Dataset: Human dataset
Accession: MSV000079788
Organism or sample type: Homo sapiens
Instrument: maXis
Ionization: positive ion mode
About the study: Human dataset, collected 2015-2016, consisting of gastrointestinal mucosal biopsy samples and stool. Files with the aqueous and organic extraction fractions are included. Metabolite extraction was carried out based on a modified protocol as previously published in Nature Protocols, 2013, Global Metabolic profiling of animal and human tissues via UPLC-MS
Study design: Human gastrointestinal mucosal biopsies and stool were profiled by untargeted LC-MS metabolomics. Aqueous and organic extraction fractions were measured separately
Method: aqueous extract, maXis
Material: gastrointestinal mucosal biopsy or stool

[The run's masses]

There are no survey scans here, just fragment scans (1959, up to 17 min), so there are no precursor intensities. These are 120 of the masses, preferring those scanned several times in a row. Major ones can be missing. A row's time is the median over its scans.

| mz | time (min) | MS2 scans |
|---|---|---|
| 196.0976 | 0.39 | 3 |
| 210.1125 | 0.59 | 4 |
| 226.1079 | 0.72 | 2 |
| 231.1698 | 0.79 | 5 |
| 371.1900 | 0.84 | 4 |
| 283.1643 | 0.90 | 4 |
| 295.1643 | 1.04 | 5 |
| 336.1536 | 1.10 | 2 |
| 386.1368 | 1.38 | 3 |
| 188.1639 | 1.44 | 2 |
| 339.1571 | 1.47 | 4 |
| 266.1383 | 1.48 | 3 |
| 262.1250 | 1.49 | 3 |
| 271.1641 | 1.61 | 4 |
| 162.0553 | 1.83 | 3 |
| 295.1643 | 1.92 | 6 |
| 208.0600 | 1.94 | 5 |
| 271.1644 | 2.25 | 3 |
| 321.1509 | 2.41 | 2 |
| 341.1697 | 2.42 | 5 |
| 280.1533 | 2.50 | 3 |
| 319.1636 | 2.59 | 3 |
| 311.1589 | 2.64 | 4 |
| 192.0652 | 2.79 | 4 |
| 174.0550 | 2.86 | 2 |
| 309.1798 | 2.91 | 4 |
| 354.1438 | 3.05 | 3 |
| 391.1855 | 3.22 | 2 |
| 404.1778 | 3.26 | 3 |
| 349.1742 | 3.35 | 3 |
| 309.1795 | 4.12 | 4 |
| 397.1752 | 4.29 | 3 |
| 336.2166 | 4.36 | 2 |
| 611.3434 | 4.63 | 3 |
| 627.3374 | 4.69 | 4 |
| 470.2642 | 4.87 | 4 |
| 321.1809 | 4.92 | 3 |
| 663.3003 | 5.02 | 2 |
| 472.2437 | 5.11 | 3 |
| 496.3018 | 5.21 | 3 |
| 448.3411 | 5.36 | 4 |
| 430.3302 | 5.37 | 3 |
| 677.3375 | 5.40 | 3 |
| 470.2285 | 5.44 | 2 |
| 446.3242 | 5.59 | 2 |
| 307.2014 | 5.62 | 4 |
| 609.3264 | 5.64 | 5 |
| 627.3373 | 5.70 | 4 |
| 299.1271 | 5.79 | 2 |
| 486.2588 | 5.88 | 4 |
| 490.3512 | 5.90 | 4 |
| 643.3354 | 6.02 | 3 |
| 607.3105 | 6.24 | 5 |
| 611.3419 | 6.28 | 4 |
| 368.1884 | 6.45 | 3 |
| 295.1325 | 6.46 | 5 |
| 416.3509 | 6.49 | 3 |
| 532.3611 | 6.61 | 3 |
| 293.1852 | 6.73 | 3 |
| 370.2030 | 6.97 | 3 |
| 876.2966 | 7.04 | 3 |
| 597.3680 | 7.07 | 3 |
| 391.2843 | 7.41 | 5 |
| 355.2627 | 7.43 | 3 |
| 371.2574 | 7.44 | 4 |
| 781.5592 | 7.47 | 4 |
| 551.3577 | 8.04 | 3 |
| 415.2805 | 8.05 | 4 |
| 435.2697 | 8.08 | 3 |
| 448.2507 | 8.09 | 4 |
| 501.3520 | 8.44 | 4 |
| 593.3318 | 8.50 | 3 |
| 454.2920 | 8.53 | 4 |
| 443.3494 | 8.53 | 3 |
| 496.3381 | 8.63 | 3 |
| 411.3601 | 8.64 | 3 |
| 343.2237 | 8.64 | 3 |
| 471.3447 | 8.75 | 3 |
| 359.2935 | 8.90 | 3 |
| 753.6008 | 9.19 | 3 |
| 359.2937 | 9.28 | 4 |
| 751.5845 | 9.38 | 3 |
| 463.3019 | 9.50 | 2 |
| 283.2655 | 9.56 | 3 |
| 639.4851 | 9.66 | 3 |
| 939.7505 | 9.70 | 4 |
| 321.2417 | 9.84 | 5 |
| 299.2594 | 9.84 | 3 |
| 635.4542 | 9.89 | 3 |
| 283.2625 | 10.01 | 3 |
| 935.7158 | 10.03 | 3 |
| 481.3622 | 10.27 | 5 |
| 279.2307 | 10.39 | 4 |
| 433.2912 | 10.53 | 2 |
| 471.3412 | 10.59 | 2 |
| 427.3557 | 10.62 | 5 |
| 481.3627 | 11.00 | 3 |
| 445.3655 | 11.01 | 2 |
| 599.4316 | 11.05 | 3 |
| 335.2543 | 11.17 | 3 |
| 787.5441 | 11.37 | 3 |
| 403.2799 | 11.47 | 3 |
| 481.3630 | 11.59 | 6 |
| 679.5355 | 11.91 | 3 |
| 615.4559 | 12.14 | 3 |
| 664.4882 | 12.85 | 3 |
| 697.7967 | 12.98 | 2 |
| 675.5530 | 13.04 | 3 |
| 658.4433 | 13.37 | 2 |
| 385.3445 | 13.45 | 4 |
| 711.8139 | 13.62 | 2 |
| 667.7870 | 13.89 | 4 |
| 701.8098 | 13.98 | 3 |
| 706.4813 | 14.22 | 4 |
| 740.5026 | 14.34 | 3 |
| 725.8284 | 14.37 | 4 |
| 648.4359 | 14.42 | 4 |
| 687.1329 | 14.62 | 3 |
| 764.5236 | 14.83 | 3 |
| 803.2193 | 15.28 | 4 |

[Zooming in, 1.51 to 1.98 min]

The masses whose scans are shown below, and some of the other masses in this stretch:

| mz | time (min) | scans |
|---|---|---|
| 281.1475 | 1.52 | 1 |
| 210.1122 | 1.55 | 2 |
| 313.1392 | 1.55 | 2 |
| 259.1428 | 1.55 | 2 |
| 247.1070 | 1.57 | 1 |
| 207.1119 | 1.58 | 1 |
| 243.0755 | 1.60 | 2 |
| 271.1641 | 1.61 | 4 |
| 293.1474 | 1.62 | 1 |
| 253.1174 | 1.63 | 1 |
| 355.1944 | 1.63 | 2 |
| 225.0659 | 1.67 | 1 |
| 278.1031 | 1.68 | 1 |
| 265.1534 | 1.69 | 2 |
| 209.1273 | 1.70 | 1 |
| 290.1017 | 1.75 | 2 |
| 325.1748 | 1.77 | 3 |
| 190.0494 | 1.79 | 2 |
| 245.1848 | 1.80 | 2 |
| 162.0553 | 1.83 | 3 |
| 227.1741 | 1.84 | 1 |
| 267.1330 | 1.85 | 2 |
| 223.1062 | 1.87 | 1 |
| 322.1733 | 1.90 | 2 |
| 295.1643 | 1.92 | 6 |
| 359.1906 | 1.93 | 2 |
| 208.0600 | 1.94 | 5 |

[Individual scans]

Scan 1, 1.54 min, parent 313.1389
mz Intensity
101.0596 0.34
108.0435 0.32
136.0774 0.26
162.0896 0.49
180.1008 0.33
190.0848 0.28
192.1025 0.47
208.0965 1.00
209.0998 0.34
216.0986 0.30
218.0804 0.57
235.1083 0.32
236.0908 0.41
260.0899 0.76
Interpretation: Best ion formula, uncertain: C14H21N2O6+. This scan alone may not settle the call.
Assigned peaks:
- 101.0596 C5H9O2+
- 108.0435 C6H6NO+
- 180.1008 C10H14NO2+ (loss of C4H7NO4)
- 192.1025 C11H14NO2+ (loss of C3H7NO4)
- 208.0965 C11H14NO3+ (loss of C3H7NO3)
- 218.0804 C12H12NO3+
- 235.1083 C12H15N2O3+ (loss of C2H6O3)
- 236.0908 C12H14NO4+ (loss of C2H7NO2)

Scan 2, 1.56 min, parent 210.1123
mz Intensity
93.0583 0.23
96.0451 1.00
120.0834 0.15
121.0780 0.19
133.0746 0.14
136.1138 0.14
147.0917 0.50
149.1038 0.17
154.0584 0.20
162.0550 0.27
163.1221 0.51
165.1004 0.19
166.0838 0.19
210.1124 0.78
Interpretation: C11H16NO3+; most likely C11H15NO3 as [M+H]+. No structure assigned.

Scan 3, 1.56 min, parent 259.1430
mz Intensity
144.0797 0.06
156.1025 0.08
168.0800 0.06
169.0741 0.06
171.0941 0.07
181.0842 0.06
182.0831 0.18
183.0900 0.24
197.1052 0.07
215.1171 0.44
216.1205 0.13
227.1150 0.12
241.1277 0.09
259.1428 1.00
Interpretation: C15H19N2O2+; most likely C15H18N2O2 as [M+H]+. No structure assigned.

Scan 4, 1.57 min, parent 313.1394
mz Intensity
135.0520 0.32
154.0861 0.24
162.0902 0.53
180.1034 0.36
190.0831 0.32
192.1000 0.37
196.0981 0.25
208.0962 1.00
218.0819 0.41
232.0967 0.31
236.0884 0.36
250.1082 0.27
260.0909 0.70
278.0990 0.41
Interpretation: Best ion formula, uncertain: C14H21N2O6+. This scan alone may not settle the call.
Assigned peaks:
- 154.0861 C8H12NO2+ (loss of C6H9NO4)
- 162.0902 C10H12NO+ (loss of C4H9NO5)
- 208.0962 C11H14NO3+ (loss of C3H7NO3)
- 218.0819 C12H12NO3+
- 232.0967 C13H14NO3+
- 250.1082 C13H16NO4+ (loss of CH5NO2)
- 260.0909 C14H14NO4+ (loss of 2 H2O + NH3)

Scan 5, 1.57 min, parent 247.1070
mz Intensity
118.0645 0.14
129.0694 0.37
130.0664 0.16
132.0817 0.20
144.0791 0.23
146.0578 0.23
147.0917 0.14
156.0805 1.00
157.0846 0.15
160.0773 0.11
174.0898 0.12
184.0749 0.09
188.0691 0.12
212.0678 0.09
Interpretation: Best ion formula, uncertain: C13H15N2O3+. This spectrum alone may not be enough to confirm it.
Assigned peaks:
- 118.0645 C8H8N+ (loss of C5H7NO3)
- 129.0694 C10H9+ (loss of C3H6N2O3)
- 147.0917 C9H11N2+ (loss of C4H4O3)
- 156.0805 C11H10N+ (loss of C2H5NO3)
- 184.0749 C12H10NO+ (loss of CH5NO2)

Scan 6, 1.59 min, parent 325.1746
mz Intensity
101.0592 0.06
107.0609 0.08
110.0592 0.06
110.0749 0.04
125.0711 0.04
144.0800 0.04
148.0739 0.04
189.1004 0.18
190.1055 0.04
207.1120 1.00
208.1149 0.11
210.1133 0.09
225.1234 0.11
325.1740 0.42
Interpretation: Best ion formula, uncertain: C16H25N2O5+.
Assigned peaks:
- 101.0592 C5H9O2+
- 107.0609 C6H7N2+
- 110.0592 C6H8NO+
- 207.1120 C11H15N2O2+ (loss of C5H10O3)
- 210.1133 C11H16NO3+ (loss of C5H9NO2)
- 225.1234 C11H17N2O3+ (loss of C5H8O2)
- 325.1740 C16H25N2O5+ (precursor)

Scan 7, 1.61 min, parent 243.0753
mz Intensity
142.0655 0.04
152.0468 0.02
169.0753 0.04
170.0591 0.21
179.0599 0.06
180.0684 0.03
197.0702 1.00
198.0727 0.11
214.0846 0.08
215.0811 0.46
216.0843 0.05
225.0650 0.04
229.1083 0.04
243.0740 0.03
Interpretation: C13H11N2O3+; most likely C13H10N2O3 as [M+H]+. No structure assigned.
Ranked candidates for C13H10N2O3 [M+H]+:
- Cc1nc(C(=O)O)cc2c1[nH]c1ccc(O)cc12 (in silico) (0.08)
- 5-(6-hydroxy-1H-indol-3-yl)-1H-pyrrole-2-carboxylic acid, O=C(O)c1ccc(-c2c[nH]c3cc(O)ccc23)[nH]1 (0.04)
- Cc1nc(C(=O)O)cc2c1[nH]c1cc(O)ccc12 (in silico) (0.03)
- 5-(4-hydroxy-1H-indol-3-yl)-1H-pyrrole-2-carboxylic acid, O=C(O)c1ccc(-c2c[nH]c3cccc(O)c23)[nH]1 (0.03)
- other (0.82)
Assigned peaks:
- 142.0655 C10H8N+ (loss of C3H3NO3)
- 170.0591 C11H8NO+ (loss of C2H3NO2)
- 179.0599 C12H7N2+ (loss of CH2O2 + H2O)
- 197.0702 C12H9N2O+ (loss of CH2O2)
- 215.0811 C12H11N2O2+ (loss of CO)
- 225.0650 C13H9N2O2+ (loss of H2O)
- 243.0740 C13H11N2O3+ (precursor)

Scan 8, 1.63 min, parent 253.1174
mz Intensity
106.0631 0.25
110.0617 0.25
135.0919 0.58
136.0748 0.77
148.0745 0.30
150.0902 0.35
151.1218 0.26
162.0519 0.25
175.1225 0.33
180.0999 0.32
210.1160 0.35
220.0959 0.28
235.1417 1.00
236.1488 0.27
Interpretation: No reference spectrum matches. No confident formula.

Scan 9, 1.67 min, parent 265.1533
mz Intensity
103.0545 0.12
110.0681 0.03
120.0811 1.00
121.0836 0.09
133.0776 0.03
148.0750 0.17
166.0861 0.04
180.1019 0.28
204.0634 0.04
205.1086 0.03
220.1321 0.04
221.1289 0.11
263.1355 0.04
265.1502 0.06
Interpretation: C14H21N2O3+; most likely C14H20N2O3 as [M+H]+. No structure assigned.
Assigned peaks:
- 103.0545 C8H7+ (loss of C6H14N2O3)
- 120.0811 C8H10N+ (loss of C6H11NO3)
- 148.0750 C9H10NO+ (loss of C5H11NO2)
- 180.1019 C10H14NO2+ (loss of C4H7NO)
- 220.1321 C13H18NO2+ (loss of CH3NO)
- 221.1289 C12H17N2O2+ (loss of C2H4O)

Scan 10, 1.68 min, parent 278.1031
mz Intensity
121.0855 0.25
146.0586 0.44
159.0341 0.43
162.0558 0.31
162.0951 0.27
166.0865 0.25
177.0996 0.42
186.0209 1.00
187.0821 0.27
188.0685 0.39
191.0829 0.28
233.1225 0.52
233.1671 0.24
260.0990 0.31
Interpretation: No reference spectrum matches. No confident formula. Small ions: 121.0855 C5H13O3+.

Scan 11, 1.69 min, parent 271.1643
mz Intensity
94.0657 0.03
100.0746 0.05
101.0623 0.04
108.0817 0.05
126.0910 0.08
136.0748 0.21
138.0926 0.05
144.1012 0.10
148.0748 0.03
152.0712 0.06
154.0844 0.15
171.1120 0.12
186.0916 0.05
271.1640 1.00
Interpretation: Best ion formula, uncertain: C13H23N2O4+.
Assigned peaks:
- 94.0657 C6H8N+ (loss of C7H15NO4)
- 100.0746 C5H10NO+ (loss of C8H13NO3)
- 108.0817 C7H10N+ (loss of C6H13NO4)
- 126.0910 C7H12NO+ (loss of C6H11NO3)
- 136.0748 C8H10NO+ (loss of C5H13NO3)
- 144.1012 C7H14NO2+ (loss of C6H9NO2)
- 148.0748 C9H10NO+
- 152.0712 C8H10NO2+ (loss of C5H13NO2)
- 171.1120 C8H15N2O2+ (loss of C5H8O2)
- 186.0916 C12H12NO+
- 271.1640 C13H23N2O4+ (precursor)

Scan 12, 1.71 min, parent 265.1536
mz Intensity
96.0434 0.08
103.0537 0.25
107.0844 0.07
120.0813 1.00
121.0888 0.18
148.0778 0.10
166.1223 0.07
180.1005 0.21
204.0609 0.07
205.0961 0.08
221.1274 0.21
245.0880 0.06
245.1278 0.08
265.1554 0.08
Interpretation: C14H21N2O3+; most likely C14H20N2O3 as [M+H]+. No structure assigned. Class: Carboxylic acids and derivatives.
Assigned peaks:
- 96.0434 C5H6NO+ (loss of C9H15NO2)
- 103.0537 C8H7+ (loss of C6H14N2O3)
- 107.0844 C8H11+ (loss of C6H10N2O3)
- 120.0813 C8H10N+ (loss of C6H11NO3)
- 121.0888 C8H11N+•
- 166.1223 C10H16NO+ (loss of C4H5NO2)
- 205.0961 C11H13N2O2+ (loss of C3H8O)
- 221.1274 C12H17N2O2+ (loss of C2H4O)
- 265.1554 C14H21N2O3+ (precursor)

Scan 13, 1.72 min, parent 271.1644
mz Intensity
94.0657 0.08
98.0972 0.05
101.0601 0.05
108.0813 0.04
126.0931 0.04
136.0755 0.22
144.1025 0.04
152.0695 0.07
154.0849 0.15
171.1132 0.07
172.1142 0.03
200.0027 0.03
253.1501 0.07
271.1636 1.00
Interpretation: Best ion formula, uncertain: C13H23N2O4+.
Assigned peaks:
- 94.0657 C6H8N+ (loss of C7H15NO4)
- 98.0972 C6H12N+ (loss of C7H11NO4)
- 101.0601 C5H9O2+ (loss of C8H14N2O2)
- 108.0813 C7H10N+ (loss of C6H13NO4)
- 136.0755 C8H10NO+ (loss of C5H13NO3)
- 144.1025 C7H14NO2+ (loss of C6H9NO2)
- 152.0695 C8H10NO2+ (loss of C5H13NO2)
- 171.1132 C8H15N2O2+ (loss of C5H8O2)
- 271.1636 C13H23N2O4+ (precursor)

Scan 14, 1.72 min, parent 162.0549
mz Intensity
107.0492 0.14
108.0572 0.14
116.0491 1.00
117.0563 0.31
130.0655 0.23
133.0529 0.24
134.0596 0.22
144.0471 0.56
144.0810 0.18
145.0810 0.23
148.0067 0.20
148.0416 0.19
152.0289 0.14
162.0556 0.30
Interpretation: Ion formula C9H8NO2+; adduct and structure open. Possibly formed in the source.

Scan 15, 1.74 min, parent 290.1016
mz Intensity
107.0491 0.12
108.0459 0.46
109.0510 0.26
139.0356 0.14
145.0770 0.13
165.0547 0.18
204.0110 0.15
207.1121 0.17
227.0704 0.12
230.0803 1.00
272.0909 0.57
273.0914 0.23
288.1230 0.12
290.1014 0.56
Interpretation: Ion formula C15H16NO5+; adduct and structure open.

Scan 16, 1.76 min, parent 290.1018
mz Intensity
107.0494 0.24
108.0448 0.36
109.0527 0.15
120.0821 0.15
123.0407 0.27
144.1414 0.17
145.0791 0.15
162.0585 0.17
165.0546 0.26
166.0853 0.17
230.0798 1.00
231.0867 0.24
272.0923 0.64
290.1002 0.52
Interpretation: Best ion formula, uncertain: C15H16NO5+.

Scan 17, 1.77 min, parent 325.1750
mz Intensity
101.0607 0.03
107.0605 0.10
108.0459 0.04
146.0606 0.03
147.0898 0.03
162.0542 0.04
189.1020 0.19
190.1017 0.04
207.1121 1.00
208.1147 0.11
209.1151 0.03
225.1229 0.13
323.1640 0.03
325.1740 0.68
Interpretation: Best ion formula, uncertain: C16H25N2O5+. This scan alone may not settle the call.
Assigned peaks:
- 107.0605 C6H7N2+
- 189.1020 C11H13N2O+ (loss of C5H12O4)
- 207.1121 C11H15N2O2+ (loss of C5H10O3)
- 225.1229 C11H17N2O3+ (loss of C5H8O2)
- 325.1740 C16H25N2O5+ (precursor)

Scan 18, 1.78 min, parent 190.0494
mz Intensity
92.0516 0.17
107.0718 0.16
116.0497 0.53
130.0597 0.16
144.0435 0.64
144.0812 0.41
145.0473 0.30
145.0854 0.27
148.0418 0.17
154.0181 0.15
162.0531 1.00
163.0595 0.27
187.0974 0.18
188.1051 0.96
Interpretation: C10H8NO3+; most likely C10H7NO3 as [M+H]+. No structure assigned. Some main peaks are unassigned, so the spectrum may be mixed.

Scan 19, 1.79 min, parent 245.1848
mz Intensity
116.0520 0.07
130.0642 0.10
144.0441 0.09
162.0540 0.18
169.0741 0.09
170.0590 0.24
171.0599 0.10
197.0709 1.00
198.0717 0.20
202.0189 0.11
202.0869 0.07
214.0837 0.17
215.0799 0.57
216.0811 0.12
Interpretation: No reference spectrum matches. No confident formula.

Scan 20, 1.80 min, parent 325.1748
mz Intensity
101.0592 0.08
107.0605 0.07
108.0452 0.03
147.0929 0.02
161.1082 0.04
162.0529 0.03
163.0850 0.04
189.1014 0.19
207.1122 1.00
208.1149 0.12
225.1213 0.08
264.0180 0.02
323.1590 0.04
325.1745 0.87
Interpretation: Best ion formula, uncertain: C16H25N2O5+. This scan alone may not settle the call.
Assigned peaks:
- 101.0592 C5H9O2+
- 107.0605 C6H7N2+
- 189.1014 C11H13N2O+ (loss of C5H12O4)
- 207.1122 C11H15N2O2+ (loss of C5H10O3)
- 325.1745 C16H25N2O5+ (precursor)

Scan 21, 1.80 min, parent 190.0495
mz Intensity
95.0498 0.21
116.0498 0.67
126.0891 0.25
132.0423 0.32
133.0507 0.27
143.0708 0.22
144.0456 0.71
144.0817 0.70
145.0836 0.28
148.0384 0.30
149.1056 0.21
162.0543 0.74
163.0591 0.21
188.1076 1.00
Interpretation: C10H8NO3+; most likely C10H7NO3 as [M+H]+. No structure assigned. Some main peaks are unassigned, so the spectrum may be mixed.

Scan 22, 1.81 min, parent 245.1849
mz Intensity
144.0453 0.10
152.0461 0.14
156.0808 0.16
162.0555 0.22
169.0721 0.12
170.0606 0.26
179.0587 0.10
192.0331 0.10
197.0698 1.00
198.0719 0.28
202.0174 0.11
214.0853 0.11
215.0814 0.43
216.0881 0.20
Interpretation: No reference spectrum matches. No confident formula.

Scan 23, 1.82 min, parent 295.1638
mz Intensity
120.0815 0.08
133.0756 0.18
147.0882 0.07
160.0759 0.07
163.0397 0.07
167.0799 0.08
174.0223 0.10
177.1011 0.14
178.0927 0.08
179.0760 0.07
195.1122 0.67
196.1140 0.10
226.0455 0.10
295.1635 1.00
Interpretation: Best ion formula, uncertain: C15H23N2O4+.
Assigned peaks:
- 120.0815 C8H10N+ (loss of C7H13NO4)
- 133.0756 C8H9N2+ (loss of C7H14O4)
- 160.0759 C10H10NO+ (loss of C5H13NO3)
- 163.0397 C9H7O3+ (loss of C6H16N2O)
- 177.1011 C10H13N2O+ (loss of C5H10O3)
- 195.1122 C10H15N2O2+ (loss of C5H8O2)
- 295.1635 C15H23N2O4+ (precursor)

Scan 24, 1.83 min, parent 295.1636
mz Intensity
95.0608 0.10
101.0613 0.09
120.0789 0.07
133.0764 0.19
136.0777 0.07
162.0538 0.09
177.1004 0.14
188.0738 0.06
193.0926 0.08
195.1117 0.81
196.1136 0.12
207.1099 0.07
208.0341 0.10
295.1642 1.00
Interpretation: C15H23N2O4+; most likely C15H22N2O4 as [M+H]+. No structure assigned.
Assigned peaks:
- 95.0608 C5H7N2+
- 133.0764 C8H9N2+ (loss of C7H14O4)
- 162.0538 C9H8NO2+ (loss of C6H15NO2)
- 195.1117 C10H15N2O2+ (loss of C5H8O2)
- 295.1642 C15H23N2O4+ (precursor)

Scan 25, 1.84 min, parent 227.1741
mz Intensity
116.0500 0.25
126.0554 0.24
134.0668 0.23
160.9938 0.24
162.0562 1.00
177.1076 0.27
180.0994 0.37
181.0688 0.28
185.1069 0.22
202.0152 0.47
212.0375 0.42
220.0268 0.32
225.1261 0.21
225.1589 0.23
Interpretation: Best ion formula, uncertain: C12H23N2O2+. This scan alone may not settle the call. Some main peaks are unassigned, so the spectrum may be mixed.

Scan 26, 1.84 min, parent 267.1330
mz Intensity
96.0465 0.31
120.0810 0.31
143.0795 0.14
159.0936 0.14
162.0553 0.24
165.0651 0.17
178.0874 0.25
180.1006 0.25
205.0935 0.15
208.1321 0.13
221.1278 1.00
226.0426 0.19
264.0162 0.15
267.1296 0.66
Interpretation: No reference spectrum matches. No confident formula. Losses from the precursor: CH2O2 to 221.1278. Small ions: 120.0810 C8H10N+.

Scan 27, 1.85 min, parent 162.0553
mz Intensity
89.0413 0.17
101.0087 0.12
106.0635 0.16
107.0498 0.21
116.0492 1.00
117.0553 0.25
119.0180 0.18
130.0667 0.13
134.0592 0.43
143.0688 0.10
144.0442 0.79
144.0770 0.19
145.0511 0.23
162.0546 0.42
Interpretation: C9H8NO2+; most likely C9H7NO2 as [M+H]+. No structure assigned. This scan alone may not settle the call.
Assigned peaks:
- 107.0498 C7H7O+ (loss of C2HNO)
- 116.0492 C8H6N+ (loss of CH2O2)
- 134.0592 C8H8NO+ (loss of CO)
- 144.0442 C9H6NO+ (loss of H2O)
- 145.0511 C9H7NO+•
- 162.0546 C9H8NO2+ (precursor)

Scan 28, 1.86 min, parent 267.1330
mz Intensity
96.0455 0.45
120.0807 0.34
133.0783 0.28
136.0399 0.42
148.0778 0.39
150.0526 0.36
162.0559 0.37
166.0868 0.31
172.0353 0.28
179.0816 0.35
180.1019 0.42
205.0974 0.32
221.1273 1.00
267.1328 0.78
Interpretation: C13H19N2O4+; most likely C13H18N2O4 as [M+H]+. No structure assigned.

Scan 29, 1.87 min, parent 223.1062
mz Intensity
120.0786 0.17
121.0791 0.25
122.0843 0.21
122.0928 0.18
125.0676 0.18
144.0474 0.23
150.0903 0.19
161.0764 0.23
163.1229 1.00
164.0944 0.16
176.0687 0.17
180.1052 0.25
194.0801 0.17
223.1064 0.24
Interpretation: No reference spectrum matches. Candidate ion formulas, none certain: C11H15N2O3+ 0.14. Small ions: 163.1229 C10H15N2+.

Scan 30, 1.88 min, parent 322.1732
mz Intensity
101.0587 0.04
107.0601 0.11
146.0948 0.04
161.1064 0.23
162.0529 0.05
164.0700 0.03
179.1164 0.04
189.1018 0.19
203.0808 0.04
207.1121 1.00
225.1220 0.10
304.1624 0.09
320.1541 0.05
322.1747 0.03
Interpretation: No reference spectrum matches. Candidate ion formulas, none certain: C16H24N3O4+ 0.21. Small ions: 161.1064 C10H13N2+, 107.0601 C6H7N2+.

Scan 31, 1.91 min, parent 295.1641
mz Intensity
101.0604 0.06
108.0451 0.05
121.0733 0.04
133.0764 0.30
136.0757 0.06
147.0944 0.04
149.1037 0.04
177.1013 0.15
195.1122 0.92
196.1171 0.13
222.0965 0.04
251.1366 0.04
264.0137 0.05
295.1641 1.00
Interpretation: Best ion formula, uncertain: C15H23N2O4+.
Assigned peaks:
- 101.0604 C5H9O2+ (loss of C10H14N2O2)
- 108.0451 C6H6NO+ (loss of C9H17NO3)
- 133.0764 C8H9N2+ (loss of C7H14O4)
- 136.0757 C8H10NO+ (loss of C7H13NO3)
- 177.1013 C10H13N2O+ (loss of C5H10O3)
- 195.1122 C10H15N2O2+ (loss of C5H8O2)
- 295.1641 C15H23N2O4+ (precursor)

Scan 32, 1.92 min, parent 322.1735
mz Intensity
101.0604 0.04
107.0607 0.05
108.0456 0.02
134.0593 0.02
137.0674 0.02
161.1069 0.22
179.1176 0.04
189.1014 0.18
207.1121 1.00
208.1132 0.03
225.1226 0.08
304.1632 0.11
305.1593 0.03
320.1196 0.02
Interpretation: Best ion formula, uncertain: C16H24N3O4+. This scan alone may not settle the call.
Assigned peaks:
- 107.0607 C6H7N2+
- 161.1069 C10H13N2+ (loss of C6H11NO4)
- 189.1014 C11H13N2O+ (loss of C5H11NO3)
- 207.1121 C11H15N2O2+ (loss of C5H9NO2)
- 225.1226 C11H17N2O3+ (loss of C5H7NO)

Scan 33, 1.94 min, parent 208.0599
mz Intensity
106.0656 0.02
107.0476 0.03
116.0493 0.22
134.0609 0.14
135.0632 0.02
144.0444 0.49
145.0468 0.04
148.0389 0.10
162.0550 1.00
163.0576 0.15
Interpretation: C10H10NO4+; most likely C10H9NO4 as [M+H]+. No structure assigned.
Ranked candidates for C10H9NO4 [M+H]+:
- 2-(7-hydroxy-2-oxo-1,3-dihydroindol-3-yl)acetic acid, O=C(O)CC1C(=O)Nc2c(O)cccc21 (0.14)
- 2-(6-hydroxy-2-oxo-1,3-dihydroindol-3-yl)acetic acid, O=C(O)CC1C(=O)Nc2cc(O)ccc21 (0.05)
- 2-(5-hydroxy-2-oxo-1,3-dihydroindol-3-yl)acetic acid, O=C(O)CC1C(=O)Nc2ccc(O)cc21 (in silico) (0.03)
- other (0.78)
Assigned peaks:
- 116.0493 C8H6N+ (loss of C2H4O4)
- 144.0444 C9H6NO+ (loss of CH2O2 + H2O)
- 148.0389 C8H6NO2+ (loss of C2H4O2)
- 162.0550 C9H8NO2+ (loss of CH2O2)

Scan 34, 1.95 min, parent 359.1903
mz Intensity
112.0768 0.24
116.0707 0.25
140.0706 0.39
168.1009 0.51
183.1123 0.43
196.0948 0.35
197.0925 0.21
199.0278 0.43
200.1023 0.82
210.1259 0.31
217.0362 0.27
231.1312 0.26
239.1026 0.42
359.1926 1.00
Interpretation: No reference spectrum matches. No confident formula. Small ions: 140.0706 C7H10NO2+, 116.0707 C5H10NO2+.

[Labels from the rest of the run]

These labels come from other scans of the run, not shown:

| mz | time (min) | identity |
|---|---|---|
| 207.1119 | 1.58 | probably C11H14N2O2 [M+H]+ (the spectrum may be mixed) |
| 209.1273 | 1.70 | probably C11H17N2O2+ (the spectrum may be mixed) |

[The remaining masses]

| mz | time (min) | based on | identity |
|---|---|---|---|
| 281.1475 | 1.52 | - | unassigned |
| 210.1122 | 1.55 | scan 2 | probably C11H15NO3 [M+H]+ |
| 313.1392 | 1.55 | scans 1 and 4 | tentatively C14H21N2O6+ |
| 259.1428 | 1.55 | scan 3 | probably C15H18N2O2 [M+H]+ |
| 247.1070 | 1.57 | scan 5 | tentatively C13H15N2O3+ |
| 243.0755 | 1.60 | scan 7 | probably C13H10N2O3 [M+H]+ |
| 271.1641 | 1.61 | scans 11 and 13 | tentatively C13H23N2O4+ |
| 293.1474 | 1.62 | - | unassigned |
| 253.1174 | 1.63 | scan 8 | unassigned |
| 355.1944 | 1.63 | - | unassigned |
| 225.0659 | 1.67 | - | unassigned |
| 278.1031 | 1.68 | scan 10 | unassigned |
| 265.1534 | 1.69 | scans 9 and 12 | probably C14H20N2O3 [M+H]+ |
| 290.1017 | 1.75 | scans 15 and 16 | probably C15H16NO5+ |
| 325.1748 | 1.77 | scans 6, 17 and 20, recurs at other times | tentatively C16H25N2O5+ (perhaps background, or a peak's tail) |
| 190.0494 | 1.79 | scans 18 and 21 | probably C10H7NO3 [M+H]+ (the spectrum may be mixed) |
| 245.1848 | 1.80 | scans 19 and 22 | unassigned |
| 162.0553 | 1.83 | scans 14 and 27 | probably C9H7NO2 [M+H]+ |
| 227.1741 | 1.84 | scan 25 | tentatively C12H23N2O2+ (the spectrum may be mixed) |
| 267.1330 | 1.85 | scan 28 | probably C13H18N2O4 [M+H]+ |
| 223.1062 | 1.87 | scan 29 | unassigned |
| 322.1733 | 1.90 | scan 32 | tentatively C16H24N3O4+ |
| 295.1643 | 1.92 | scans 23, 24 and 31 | probably C15H22N2O4 [M+H]+ |
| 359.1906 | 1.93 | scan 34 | unassigned |
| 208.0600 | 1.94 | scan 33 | probably C10H9NO4 [M+H]+ |